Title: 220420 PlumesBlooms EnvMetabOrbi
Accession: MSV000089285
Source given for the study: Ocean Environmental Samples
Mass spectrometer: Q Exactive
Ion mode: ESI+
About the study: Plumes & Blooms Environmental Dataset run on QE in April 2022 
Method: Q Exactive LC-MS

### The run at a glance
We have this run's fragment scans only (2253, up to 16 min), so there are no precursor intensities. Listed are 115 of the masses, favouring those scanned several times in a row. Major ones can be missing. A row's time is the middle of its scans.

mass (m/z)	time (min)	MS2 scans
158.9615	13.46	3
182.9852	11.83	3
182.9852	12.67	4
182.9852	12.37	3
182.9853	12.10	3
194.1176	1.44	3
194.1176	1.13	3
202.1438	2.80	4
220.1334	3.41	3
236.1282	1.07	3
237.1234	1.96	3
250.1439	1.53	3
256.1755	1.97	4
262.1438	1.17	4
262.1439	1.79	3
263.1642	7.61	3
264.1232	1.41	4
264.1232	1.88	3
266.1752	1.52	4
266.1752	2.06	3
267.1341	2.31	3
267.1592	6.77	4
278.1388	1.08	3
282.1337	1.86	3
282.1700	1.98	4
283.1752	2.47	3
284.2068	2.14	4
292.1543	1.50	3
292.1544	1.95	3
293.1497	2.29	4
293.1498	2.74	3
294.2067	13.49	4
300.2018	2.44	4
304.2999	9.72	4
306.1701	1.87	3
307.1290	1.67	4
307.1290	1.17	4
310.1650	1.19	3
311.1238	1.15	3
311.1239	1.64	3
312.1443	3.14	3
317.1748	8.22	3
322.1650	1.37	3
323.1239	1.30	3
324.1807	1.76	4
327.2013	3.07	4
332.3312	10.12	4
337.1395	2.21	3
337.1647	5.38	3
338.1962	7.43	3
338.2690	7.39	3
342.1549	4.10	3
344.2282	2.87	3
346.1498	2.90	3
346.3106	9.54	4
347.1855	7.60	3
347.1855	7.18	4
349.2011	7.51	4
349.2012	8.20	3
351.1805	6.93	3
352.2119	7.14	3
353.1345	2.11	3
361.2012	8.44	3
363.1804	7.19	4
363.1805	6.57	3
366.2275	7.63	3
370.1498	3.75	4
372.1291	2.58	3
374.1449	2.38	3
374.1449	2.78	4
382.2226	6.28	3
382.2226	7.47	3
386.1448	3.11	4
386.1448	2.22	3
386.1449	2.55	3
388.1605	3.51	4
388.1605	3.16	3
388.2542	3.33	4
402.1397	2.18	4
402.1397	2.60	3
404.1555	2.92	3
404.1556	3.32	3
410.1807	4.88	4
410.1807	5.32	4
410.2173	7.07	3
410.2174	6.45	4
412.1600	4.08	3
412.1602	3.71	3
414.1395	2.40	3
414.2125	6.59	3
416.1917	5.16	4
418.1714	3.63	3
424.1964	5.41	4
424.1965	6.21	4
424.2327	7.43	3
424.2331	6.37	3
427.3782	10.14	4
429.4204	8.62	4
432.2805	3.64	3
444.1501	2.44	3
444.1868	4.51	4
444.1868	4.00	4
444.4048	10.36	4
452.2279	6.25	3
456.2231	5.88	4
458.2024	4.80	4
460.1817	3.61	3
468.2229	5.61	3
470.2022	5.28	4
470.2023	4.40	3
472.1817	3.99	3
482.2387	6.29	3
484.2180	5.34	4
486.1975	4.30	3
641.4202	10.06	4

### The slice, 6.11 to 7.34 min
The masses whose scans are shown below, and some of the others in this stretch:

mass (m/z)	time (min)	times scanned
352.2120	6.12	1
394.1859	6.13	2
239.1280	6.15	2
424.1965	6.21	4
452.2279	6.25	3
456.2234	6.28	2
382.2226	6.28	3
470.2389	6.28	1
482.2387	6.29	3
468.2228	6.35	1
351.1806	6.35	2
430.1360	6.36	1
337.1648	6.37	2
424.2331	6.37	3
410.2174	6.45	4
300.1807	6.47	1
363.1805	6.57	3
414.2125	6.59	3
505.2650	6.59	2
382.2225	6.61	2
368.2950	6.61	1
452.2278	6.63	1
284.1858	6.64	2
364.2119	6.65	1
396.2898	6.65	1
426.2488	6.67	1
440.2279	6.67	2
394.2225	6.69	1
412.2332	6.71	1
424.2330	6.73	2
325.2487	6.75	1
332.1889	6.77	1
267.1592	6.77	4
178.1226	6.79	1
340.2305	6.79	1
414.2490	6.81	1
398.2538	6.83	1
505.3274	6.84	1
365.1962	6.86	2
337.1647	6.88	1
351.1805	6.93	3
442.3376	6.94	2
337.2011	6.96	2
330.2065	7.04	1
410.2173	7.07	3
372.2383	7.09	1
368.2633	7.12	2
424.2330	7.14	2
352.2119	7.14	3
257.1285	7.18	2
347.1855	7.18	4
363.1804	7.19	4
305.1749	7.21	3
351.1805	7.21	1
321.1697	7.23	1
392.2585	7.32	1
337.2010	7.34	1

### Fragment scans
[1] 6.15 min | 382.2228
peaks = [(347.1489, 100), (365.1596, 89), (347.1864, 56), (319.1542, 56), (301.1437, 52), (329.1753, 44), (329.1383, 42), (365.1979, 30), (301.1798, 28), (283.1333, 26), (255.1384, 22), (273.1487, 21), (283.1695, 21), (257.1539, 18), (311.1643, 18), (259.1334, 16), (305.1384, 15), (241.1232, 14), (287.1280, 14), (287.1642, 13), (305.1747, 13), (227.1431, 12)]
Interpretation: Likely formula C20H28O6 ([M+NH4]+, ion C20H32NO6+). (p = 0.90).
Fragment ions: 255.1384 = C17H19O2+ | 257.1539 = C17H21O2+ | 273.1487 = C17H21O3+ | 283.1333 = C18H19O3+ | 283.1695 = C19H23O2+ | 287.1280 = C17H19O4+ | 287.1642 = C18H23O3+ | 301.1437 = C18H21O4+ | 301.1798 = C19H25O3+ | 305.1384 = C17H21O5+ | 305.1747 = C18H25O4+ (C2H7NO2 lost) | 311.1643 = C20H23O3+ | 319.1542 = C18H23O5+ | 329.1753 = C20H25O4+ (2 H2O + NH3 lost) | 347.1864 = C20H27O5+ (H2O + NH3 lost)

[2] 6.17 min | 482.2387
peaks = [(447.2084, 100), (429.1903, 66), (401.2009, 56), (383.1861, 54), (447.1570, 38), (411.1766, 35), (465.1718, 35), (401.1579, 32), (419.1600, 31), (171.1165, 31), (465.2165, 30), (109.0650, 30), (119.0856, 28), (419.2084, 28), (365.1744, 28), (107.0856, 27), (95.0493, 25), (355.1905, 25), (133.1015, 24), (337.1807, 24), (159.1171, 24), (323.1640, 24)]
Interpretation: Likely formula C24H32O9 ([M+NH4]+, ion C24H36NO9+). (p = 0.90).
Fragment ions: 95.0493 = C6H7O+ | 107.0856 = C8H11+ | 109.0650 = C7H9O+ | 119.0856 = C9H11+ | 133.1015 = C10H13+ | 159.1171 = C12H15+ | 171.1165 = C13H15+ | 323.1640 = C21H23O3+ | 337.1807 = C22H25O3+ | 355.1905 = C22H27O4+ | 365.1744 = C23H25O4+ | 383.1861 = C23H27O5+ | 429.1903 = C24H29O7+ (2 H2O + NH3 lost)

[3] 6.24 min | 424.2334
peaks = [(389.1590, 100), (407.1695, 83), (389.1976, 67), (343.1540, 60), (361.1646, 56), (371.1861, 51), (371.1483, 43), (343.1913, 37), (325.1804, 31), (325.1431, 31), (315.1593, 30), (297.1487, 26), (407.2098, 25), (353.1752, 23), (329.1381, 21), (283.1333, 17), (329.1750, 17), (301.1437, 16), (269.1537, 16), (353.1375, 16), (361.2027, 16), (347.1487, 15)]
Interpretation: Likely formula C22H30O7 ([M+NH4]+, ion C22H34NO7+). (p = 0.89).
Fragment ions: 297.1487 = C19H21O3+ | 315.1593 = C19H23O4+ | 325.1431 = C20H21O4+ | 325.1804 = C21H25O3+ | 329.1381 = C19H21O5+ | 329.1750 = C20H25O4+ | 343.1540 = C20H23O5+ | 343.1913 = C21H27O4+ | 347.1487 = C19H23O6+ | 353.1752 = C22H25O4+ | 361.1646 = C20H25O6+ | 371.1861 = C22H27O5+ (2 H2O + NH3 lost)

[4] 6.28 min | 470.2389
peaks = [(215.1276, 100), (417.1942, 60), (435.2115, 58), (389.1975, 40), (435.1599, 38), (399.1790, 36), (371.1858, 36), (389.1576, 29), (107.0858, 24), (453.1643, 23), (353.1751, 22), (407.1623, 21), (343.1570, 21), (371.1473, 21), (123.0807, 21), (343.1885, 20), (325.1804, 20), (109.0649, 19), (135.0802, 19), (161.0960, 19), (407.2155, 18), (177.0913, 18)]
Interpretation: Likely formula C23H32O9 ([M+NH4]+, ion C23H36NO9+). A better scan would help confirm this. (p = 0.92).
Fragment ions: 107.0858 = C8H11+ | 109.0649 = C7H9O+ | 123.0807 = C8H11O+ | 135.0802 = C9H11O+ | 161.0960 = C11H13O+ | 177.0913 = C11H13O2+ | 215.1276 = C11H19O4+ | 325.1804 = C21H25O3+ | 353.1751 = C22H25O4+ | 371.1858 = C22H27O5+

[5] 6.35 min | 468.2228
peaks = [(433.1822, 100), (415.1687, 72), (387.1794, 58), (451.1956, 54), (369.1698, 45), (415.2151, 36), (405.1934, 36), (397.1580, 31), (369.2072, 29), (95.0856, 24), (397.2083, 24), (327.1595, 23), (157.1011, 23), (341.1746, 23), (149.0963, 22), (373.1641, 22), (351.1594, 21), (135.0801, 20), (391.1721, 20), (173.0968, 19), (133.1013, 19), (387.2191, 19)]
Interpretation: Likely formula C23H30O9 ([M+NH4]+, ion C23H34NO9+). (p = 0.96).
Fragment ions: 95.0856 = C7H11+ | 133.1013 = C10H13+ | 135.0801 = C9H11O+ | 149.0963 = C10H13O+ | 157.1011 = C12H13+ | 173.0968 = C12H13O+ | 327.1595 = C20H23O4+ | 341.1746 = C21H25O4+ | 351.1594 = C22H23O4+ | 369.1698 = C22H25O5+ | 373.1641 = C21H25O6+ | 387.1794 = C22H27O6+ | 451.1956 = C23H31O9+ (NH3 lost)

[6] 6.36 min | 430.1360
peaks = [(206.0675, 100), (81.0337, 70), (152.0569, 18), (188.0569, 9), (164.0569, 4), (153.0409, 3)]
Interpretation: Low-mass fragments fit 81.0337 C5H5O+. Formula: undetermined. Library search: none.

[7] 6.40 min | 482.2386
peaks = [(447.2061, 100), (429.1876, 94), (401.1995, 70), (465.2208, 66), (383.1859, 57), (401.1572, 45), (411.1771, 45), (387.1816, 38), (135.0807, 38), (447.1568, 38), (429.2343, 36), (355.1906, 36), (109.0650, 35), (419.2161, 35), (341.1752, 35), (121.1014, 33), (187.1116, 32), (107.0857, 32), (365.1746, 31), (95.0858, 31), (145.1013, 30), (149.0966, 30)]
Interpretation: The ion is C24H36NO9+. (p = 0.99).
Fragment ions: 95.0858 = C7H11+ | 107.0857 = C8H11+ | 109.0650 = C7H9O+ | 121.1014 = C9H13+ | 135.0807 = C9H11O+ | 145.1013 = C11H13+ | 149.0966 = C10H13O+ | 187.1116 = C13H15O+ | 341.1752 = C21H25O4+ | 355.1906 = C22H27O4+ | 365.1746 = C23H25O4+ | 383.1859 = C23H27O5+ | 387.1816 = C22H27O6+ | 419.2161 = C19H33NO9+•

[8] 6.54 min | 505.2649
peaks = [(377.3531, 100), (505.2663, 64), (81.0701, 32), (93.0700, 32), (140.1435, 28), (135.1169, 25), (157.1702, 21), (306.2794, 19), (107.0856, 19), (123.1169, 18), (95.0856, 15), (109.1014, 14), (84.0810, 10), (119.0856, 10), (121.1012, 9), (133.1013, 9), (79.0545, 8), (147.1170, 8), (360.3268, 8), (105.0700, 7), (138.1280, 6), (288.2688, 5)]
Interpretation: Low-mass fragments fit 157.1702 C9H21N2+, 147.1170 C11H15+, 140.1435 C9H18N+, 138.1280 C9H16N+, 135.1169 C10H15+, 133.1013 C10H13+, 123.1169 C9H15+, 121.1012 C9H13+, 119.0856 C9H11+, 109.1014 C8H13+, 107.0856 C8H11+, 105.0700 C8H9+, 95.0856 C7H11+, 93.0700 C7H9+, 84.0810 C5H10N+, 81.0701 C6H9+, 79.0545 C6H7+. Formula: undetermined. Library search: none.

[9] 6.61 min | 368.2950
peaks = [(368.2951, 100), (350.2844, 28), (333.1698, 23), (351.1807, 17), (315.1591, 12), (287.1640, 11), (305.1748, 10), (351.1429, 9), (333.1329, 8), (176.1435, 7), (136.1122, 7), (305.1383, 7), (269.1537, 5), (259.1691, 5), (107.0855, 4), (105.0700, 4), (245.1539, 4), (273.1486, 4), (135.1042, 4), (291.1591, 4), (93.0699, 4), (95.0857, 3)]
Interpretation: Precursor loses H2O to 350.2844. Low-mass fragments fit 136.1122 C9H14N+, 107.0855 C8H11+, 105.0700 C8H9+, 95.0857 C7H11+, 93.0699 C7H9+. Formula: undetermined. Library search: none.

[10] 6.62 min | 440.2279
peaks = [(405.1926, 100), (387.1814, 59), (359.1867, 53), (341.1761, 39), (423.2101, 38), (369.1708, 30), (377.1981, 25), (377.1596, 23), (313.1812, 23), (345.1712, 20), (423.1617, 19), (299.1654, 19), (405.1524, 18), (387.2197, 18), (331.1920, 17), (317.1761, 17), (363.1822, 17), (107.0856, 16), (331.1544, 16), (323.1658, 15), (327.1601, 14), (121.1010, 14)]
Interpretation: Likely formula C22H30O8 ([M+NH4]+, ion C22H34NO8+).

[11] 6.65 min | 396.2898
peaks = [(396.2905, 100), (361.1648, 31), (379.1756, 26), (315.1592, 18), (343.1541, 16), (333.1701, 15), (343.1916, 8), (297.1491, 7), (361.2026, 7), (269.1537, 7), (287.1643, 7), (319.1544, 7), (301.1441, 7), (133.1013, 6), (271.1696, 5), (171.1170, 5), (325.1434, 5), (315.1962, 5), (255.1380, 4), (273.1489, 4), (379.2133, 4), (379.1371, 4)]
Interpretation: Low-mass fragments fit 171.1170 C13H15+, 133.1013 C10H13+. Formula: undetermined. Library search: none.

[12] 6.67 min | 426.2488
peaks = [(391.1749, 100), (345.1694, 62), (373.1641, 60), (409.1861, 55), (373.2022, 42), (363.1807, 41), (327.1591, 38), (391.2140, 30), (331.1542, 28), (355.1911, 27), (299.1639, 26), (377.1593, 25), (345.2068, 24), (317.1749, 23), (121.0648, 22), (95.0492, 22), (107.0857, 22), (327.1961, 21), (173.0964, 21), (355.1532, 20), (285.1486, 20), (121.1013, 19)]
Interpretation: Likely formula C22H32O7 ([M+NH4]+, ion C22H36NO7+). (p = 0.88).
Fragment ions: 95.0492 = C6H7O+ | 107.0857 = C8H11+ | 121.0648 = C8H9O+ | 121.1013 = C9H13+ | 173.0964 = C12H13O+ | 299.1639 = C19H23O3+ | 317.1749 = C19H25O4+ | 327.1591 = C20H23O4+ | 327.1961 = C21H27O3+ | 331.1542 = C19H23O5+ | 345.1694 = C20H25O5+ | 345.2068 = C21H29O4+ | 355.1911 = C22H27O4+ | 363.1807 = C20H27O6+ | 373.2022 = C22H29O5+ (2 H2O + NH3 lost)

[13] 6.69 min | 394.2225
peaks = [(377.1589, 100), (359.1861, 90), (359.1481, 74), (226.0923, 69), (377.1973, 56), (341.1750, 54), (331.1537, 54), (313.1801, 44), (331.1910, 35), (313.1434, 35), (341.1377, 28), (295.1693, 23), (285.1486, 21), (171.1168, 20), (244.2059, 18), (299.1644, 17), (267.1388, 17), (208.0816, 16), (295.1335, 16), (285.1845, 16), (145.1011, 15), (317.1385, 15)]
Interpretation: Likely formula C21H28O6 ([M+NH4]+, ion C21H32NO6+). (p = 0.95).
Fragment ions: 145.1011 = C11H13+ | 171.1168 = C13H15+ | 208.0816 = C7H14NO6+ | 244.2059 = C17H26N+ | 267.1388 = C18H19O2+ | 285.1486 = C18H21O3+ | 285.1845 = C19H25O2+ | 295.1335 = C19H19O3+ | 295.1693 = C20H23O2+ | 299.1644 = C19H23O3+ | 313.1434 = C19H21O4+ | 313.1801 = C20H25O3+ | 317.1385 = C18H21O5+ | 331.1537 = C19H23O5+ | 331.1910 = C20H27O4+ (CH5NO2 lost) | 341.1750 = C21H25O4+ (2 H2O + NH3 lost) | 359.1861 = C21H27O5+ (H2O + NH3 lost)

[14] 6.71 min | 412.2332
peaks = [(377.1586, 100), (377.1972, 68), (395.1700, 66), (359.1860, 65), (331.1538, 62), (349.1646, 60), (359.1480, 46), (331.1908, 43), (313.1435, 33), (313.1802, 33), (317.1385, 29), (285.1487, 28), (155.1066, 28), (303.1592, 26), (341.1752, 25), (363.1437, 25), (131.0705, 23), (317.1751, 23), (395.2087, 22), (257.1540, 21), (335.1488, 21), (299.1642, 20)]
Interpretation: Likely formula C21H30O7 ([M+NH4]+, ion C21H34NO7+). (p = 0.94).
Fragment ions: 131.0705 = C6H11O3+ | 155.1066 = C9H15O2+ | 285.1487 = C18H21O3+ | 299.1642 = C19H23O3+ | 303.1592 = C18H23O4+ | 313.1435 = C19H21O4+ | 313.1802 = C20H25O3+ | 317.1385 = C18H21O5+ | 317.1751 = C19H25O4+ | 331.1538 = C19H23O5+ | 331.1908 = C20H27O4+ | 335.1488 = C18H23O6+ | 341.1752 = C21H25O4+ | 349.1646 = C19H25O6+ | 359.1860 = C21H27O5+ (2 H2O + NH3 lost) | 377.1972 = C21H29O6+ (H2O + NH3 lost)

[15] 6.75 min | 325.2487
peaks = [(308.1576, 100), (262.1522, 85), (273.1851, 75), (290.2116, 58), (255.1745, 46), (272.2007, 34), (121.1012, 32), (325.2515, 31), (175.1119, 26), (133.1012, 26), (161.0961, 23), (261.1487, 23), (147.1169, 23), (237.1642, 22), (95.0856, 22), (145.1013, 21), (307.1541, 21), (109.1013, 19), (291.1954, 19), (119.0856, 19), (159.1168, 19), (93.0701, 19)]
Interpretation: Tentative composition C18H33N2O3+. This spectrum alone may not be enough to confirm it. (p = 0.61).
Fragment ions: 93.0701 = C7H9+ | 95.0856 = C7H11+ | 109.1013 = C8H13+ | 119.0856 = C9H11+ | 121.1012 = C9H13+ | 133.1012 = C10H13+ | 145.1013 = C11H13+ | 147.1169 = C11H15+ | 159.1168 = C12H15+ | 161.0961 = C11H13O+ | 175.1119 = C12H15O+ | 272.2007 = C18H26NO+ (2 H2O + NH3 lost) | 290.2116 = C18H28NO2+ (H2O + NH3 lost) | 325.2515 = C18H33N2O3+ (precursor)

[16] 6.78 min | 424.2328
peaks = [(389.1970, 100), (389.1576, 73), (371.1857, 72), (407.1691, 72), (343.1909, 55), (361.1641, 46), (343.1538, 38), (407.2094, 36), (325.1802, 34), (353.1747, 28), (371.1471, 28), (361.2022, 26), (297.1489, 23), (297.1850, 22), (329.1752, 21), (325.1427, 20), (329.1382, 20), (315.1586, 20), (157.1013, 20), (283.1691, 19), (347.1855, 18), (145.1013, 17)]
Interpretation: Likely formula C22H30O7 ([M+NH4]+, ion C22H34NO7+). (p = 0.89).
Fragment ions: 145.1013 = C11H13+ | 157.1013 = C12H13+ | 283.1691 = C19H23O2+ | 297.1489 = C19H21O3+ | 297.1850 = C20H25O2+ | 315.1586 = C19H23O4+ | 325.1427 = C20H21O4+ | 325.1802 = C21H25O3+ | 329.1382 = C19H21O5+ | 329.1752 = C20H25O4+ | 343.1538 = C20H23O5+ | 343.1909 = C21H27O4+ | 347.1855 = C20H27O5+ (C2H7NO2 lost) | 353.1747 = C22H25O4+ | 361.1641 = C20H25O6+ | 361.2022 = C21H29O5+ (CH5NO2 lost) | 371.1857 = C22H27O5+ (2 H2O + NH3 lost) | 389.1970 = C22H29O6+ (H2O + NH3 lost)

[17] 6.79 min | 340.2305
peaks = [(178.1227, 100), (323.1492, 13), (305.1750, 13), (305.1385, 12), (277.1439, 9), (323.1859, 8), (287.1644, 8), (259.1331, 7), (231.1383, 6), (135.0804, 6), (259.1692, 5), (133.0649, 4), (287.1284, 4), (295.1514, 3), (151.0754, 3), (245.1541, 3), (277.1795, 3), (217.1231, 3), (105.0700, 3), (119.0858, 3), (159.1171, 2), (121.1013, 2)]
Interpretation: Likely formula C19H33NO2S ([M+H]+, ion C19H34NO2S+). A better scan would help confirm this. (p = 0.84).
Fragment ions: 133.0649 = C9H9O+ | 135.0804 = C9H11O+ | 178.1227 = C11H16NO+

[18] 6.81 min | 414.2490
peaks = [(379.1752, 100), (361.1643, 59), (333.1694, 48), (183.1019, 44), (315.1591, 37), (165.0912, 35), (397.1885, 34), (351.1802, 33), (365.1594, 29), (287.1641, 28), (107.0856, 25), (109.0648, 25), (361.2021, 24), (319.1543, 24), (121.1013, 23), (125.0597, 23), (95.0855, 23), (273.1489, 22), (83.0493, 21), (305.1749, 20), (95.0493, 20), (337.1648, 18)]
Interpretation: Likely formula C21H32O7 ([M+NH4]+, ion C21H36NO7+). (p = 0.92).
Fragment ions: 83.0493 = C5H7O+ | 95.0493 = C6H7O+ | 95.0855 = C7H11+ | 107.0856 = C8H11+ | 109.0648 = C7H9O+ | 121.1013 = C9H13+ | 125.0597 = C7H9O2+ | 165.0912 = C10H13O2+ | 183.1019 = C10H15O3+ | 287.1641 = C18H23O3+ | 305.1749 = C18H25O4+ | 315.1591 = C19H23O4+ | 319.1543 = C18H23O5+ | 333.1694 = C19H25O5+ | 337.1648 = C18H25O6+ | 351.1802 = C19H27O6+ | 361.2021 = C21H29O5+ (2 H2O + NH3 lost)

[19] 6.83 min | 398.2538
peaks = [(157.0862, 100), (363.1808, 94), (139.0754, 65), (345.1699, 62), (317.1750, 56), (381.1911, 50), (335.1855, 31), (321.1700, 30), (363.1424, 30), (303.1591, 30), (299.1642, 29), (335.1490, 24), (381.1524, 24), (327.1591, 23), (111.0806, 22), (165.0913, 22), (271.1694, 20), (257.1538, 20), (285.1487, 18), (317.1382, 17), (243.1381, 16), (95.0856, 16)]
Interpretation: Low-mass fragments fit 165.0913 C10H13O2+, 157.0862 C8H13O3+, 139.0754 C8H11O2+, 111.0806 C7H11O+, 95.0856 C7H11+. Formula: undetermined. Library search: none.

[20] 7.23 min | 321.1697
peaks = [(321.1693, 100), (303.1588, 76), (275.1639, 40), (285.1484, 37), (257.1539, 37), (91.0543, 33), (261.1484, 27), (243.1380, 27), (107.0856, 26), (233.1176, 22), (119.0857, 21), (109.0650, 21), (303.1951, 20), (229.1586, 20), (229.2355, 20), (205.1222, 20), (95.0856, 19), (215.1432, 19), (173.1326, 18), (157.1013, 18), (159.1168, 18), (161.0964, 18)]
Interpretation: The ion is C18H25O5+. (p = 1.00).
Fragment ions: 91.0543 = C7H7+ | 95.0856 = C7H11+ | 107.0856 = C8H11+ | 109.0650 = C7H9O+ | 119.0857 = C9H11+ | 157.1013 = C12H13+ | 159.1168 = C12H15+ | 161.0964 = C11H13O+ | 173.1326 = C13H17+ | 205.1222 = C13H17O2+ | 215.1432 = C15H19O+ | 229.1586 = C16H21O+ (C2H4O4 lost) | 233.1176 = C14H17O3+ (C4H8O2 lost) | 243.1380 = C16H19O2+ (C2H6O3 lost) | 257.1539 = C17H21O2+ (CH2O2 + H2O lost) | 261.1484 = C16H21O3+ (C2H4O2 lost) | 275.1639 = C17H23O3+ (CH2O2 lost) | 285.1484 = C18H21O3+ (2 H2O lost) | 303.1588 = C18H23O4+ (H2O lost) | 321.1693 = C18H25O5+ (precursor)

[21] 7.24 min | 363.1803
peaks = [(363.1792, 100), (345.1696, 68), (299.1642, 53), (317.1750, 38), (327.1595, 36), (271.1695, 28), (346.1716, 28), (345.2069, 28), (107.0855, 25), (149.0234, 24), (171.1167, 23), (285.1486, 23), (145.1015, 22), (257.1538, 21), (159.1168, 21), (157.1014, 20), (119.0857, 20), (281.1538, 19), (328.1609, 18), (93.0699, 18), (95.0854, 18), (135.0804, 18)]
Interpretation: The ion is C20H27O6+. (p = 1.00).
Fragment ions: 93.0699 = C7H9+ | 95.0854 = C7H11+ | 107.0855 = C8H11+ | 119.0857 = C9H11+ | 135.0804 = C9H11O+ | 145.1015 = C11H13+ | 149.0234 = C8H5O3+ | 157.1014 = C12H13+ | 159.1168 = C12H15+ | 171.1167 = C13H15+ | 257.1538 = C17H21O2+ | 271.1695 = C18H23O2+ (C2H4O4 lost) | 281.1538 = C19H21O2+ | 285.1486 = C18H21O3+ (C2H6O3 lost) | 299.1642 = C19H23O3+ (CH2O2 + H2O lost) | 317.1750 = C19H25O4+ (CH2O2 lost) | 327.1595 = C20H23O4+ (2 H2O lost) | 345.1696 = C20H25O5+ (H2O lost) | 363.1792 = C20H27O6+ (precursor)

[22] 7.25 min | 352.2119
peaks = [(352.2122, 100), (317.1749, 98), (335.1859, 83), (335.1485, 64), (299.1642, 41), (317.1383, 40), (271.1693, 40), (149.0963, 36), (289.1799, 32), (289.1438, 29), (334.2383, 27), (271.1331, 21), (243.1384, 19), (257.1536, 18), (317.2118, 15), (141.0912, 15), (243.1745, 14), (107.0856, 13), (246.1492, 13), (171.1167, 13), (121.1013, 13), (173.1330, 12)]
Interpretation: Likely formula C19H26O5 ([M+NH4]+, ion C19H30NO5+). (p = 0.96).
Fragment ions: 107.0856 = C8H11+ | 121.1013 = C9H13+ | 141.0912 = C8H13O2+ | 149.0963 = C10H13O+ | 171.1167 = C13H15+ | 173.1330 = C13H17+ | 243.1384 = C16H19O2+ | 243.1745 = C17H23O+ | 246.1492 = C15H20NO2+ | 257.1536 = C17H21O2+ | 271.1331 = C17H19O3+ | 271.1693 = C18H23O2+ | 289.1438 = C17H21O4+ | 289.1799 = C18H25O3+ (CH5NO2 lost) | 299.1642 = C19H23O3+ (2 H2O + NH3 lost) | 317.1749 = C19H25O4+ (H2O + NH3 lost) | 335.1859 = C19H27O5+ (NH3 lost) | 352.2122 = C19H30NO5+ (precursor)

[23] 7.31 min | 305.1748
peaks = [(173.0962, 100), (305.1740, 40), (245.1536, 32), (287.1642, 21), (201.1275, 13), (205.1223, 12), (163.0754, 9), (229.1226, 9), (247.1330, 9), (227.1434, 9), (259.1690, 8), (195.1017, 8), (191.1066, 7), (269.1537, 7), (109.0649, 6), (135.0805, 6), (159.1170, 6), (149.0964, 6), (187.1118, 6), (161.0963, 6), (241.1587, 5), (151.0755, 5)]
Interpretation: The ion is C18H25O4+. (p = 1.00).
Fragment ions: 109.0649 = C7H9O+ | 135.0805 = C9H11O+ | 149.0964 = C10H13O+ | 151.0755 = C9H11O2+ | 159.1170 = C12H15+ | 161.0963 = C11H13O+ | 163.0754 = C10H11O2+ | 173.0962 = C12H13O+ | 187.1118 = C13H15O+ | 191.1066 = C12H15O2+ | 195.1017 = C11H15O3+ | 201.1275 = C14H17O+ | 205.1223 = C13H17O2+ | 227.1434 = C16H19O+ (C2H6O3 lost) | 229.1226 = C15H17O2+ (C3H8O2 lost) | 241.1587 = C17H21O+ (CH2O2 + H2O lost) | 245.1536 = C16H21O2+ (C2H4O2 lost) | 247.1330 = C15H19O3+ (C3H6O lost) | 259.1690 = C17H23O2+ (CH2O2 lost) | 269.1537 = C18H21O2+ (2 H2O lost) | 287.1642 = C18H23O3+ (H2O lost) | 305.1740 = C18H25O4+ (precursor)

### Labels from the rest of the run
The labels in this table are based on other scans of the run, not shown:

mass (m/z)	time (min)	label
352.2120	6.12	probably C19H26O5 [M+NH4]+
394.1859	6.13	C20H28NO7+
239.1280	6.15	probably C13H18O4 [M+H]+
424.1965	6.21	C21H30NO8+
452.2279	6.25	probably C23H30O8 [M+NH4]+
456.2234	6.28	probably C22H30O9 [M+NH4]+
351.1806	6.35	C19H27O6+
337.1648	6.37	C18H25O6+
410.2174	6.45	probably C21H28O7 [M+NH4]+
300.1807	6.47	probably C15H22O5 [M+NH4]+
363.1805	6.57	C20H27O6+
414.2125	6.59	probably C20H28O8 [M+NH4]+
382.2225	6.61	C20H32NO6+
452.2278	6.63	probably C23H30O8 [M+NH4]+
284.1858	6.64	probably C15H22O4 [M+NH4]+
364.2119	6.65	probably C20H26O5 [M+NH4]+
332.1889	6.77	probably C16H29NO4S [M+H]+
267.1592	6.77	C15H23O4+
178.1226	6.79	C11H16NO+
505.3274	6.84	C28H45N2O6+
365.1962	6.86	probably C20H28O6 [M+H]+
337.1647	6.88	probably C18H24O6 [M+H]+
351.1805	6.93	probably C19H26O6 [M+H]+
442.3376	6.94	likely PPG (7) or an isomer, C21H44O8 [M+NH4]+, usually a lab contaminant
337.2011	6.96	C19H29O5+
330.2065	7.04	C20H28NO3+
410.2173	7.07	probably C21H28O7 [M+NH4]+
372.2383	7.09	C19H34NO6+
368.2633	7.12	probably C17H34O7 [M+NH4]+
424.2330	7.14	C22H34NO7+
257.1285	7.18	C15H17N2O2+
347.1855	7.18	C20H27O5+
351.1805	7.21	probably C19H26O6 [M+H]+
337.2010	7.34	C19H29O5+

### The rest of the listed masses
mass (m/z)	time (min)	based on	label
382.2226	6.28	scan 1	probably C20H28O6 [M+NH4]+
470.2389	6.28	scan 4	probably C23H32O9 [M+NH4]+
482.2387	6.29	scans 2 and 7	probably C24H32O9 [M+NH4]+
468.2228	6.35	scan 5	probably C23H30O9 [M+NH4]+
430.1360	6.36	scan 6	not assigned
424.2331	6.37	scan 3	probably C22H30O7 [M+NH4]+
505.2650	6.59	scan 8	not assigned
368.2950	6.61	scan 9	not assigned
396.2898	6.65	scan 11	not assigned
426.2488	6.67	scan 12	probably C22H32O7 [M+NH4]+
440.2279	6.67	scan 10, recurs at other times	probably C22H30O8 [M+NH4]+ (perhaps background, or a peak's tail)
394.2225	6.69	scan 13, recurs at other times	probably C21H28O6 [M+NH4]+ (perhaps background, or a peak's tail)
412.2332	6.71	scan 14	probably C21H30O7 [M+NH4]+
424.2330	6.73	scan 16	probably C22H30O7 [M+NH4]+
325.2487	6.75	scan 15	tentatively C18H33N2O3+
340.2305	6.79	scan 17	probably C19H33NO2S [M+H]+
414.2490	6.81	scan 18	probably C21H32O7 [M+NH4]+
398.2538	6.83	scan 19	not assigned
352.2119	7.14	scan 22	probably C19H26O5 [M+NH4]+
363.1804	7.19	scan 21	C20H27O6+
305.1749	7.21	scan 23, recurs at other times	C18H25O4+ (perhaps background, or a peak's tail)
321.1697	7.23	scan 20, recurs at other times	C18H25O5+ (perhaps background, or a peak's tail)
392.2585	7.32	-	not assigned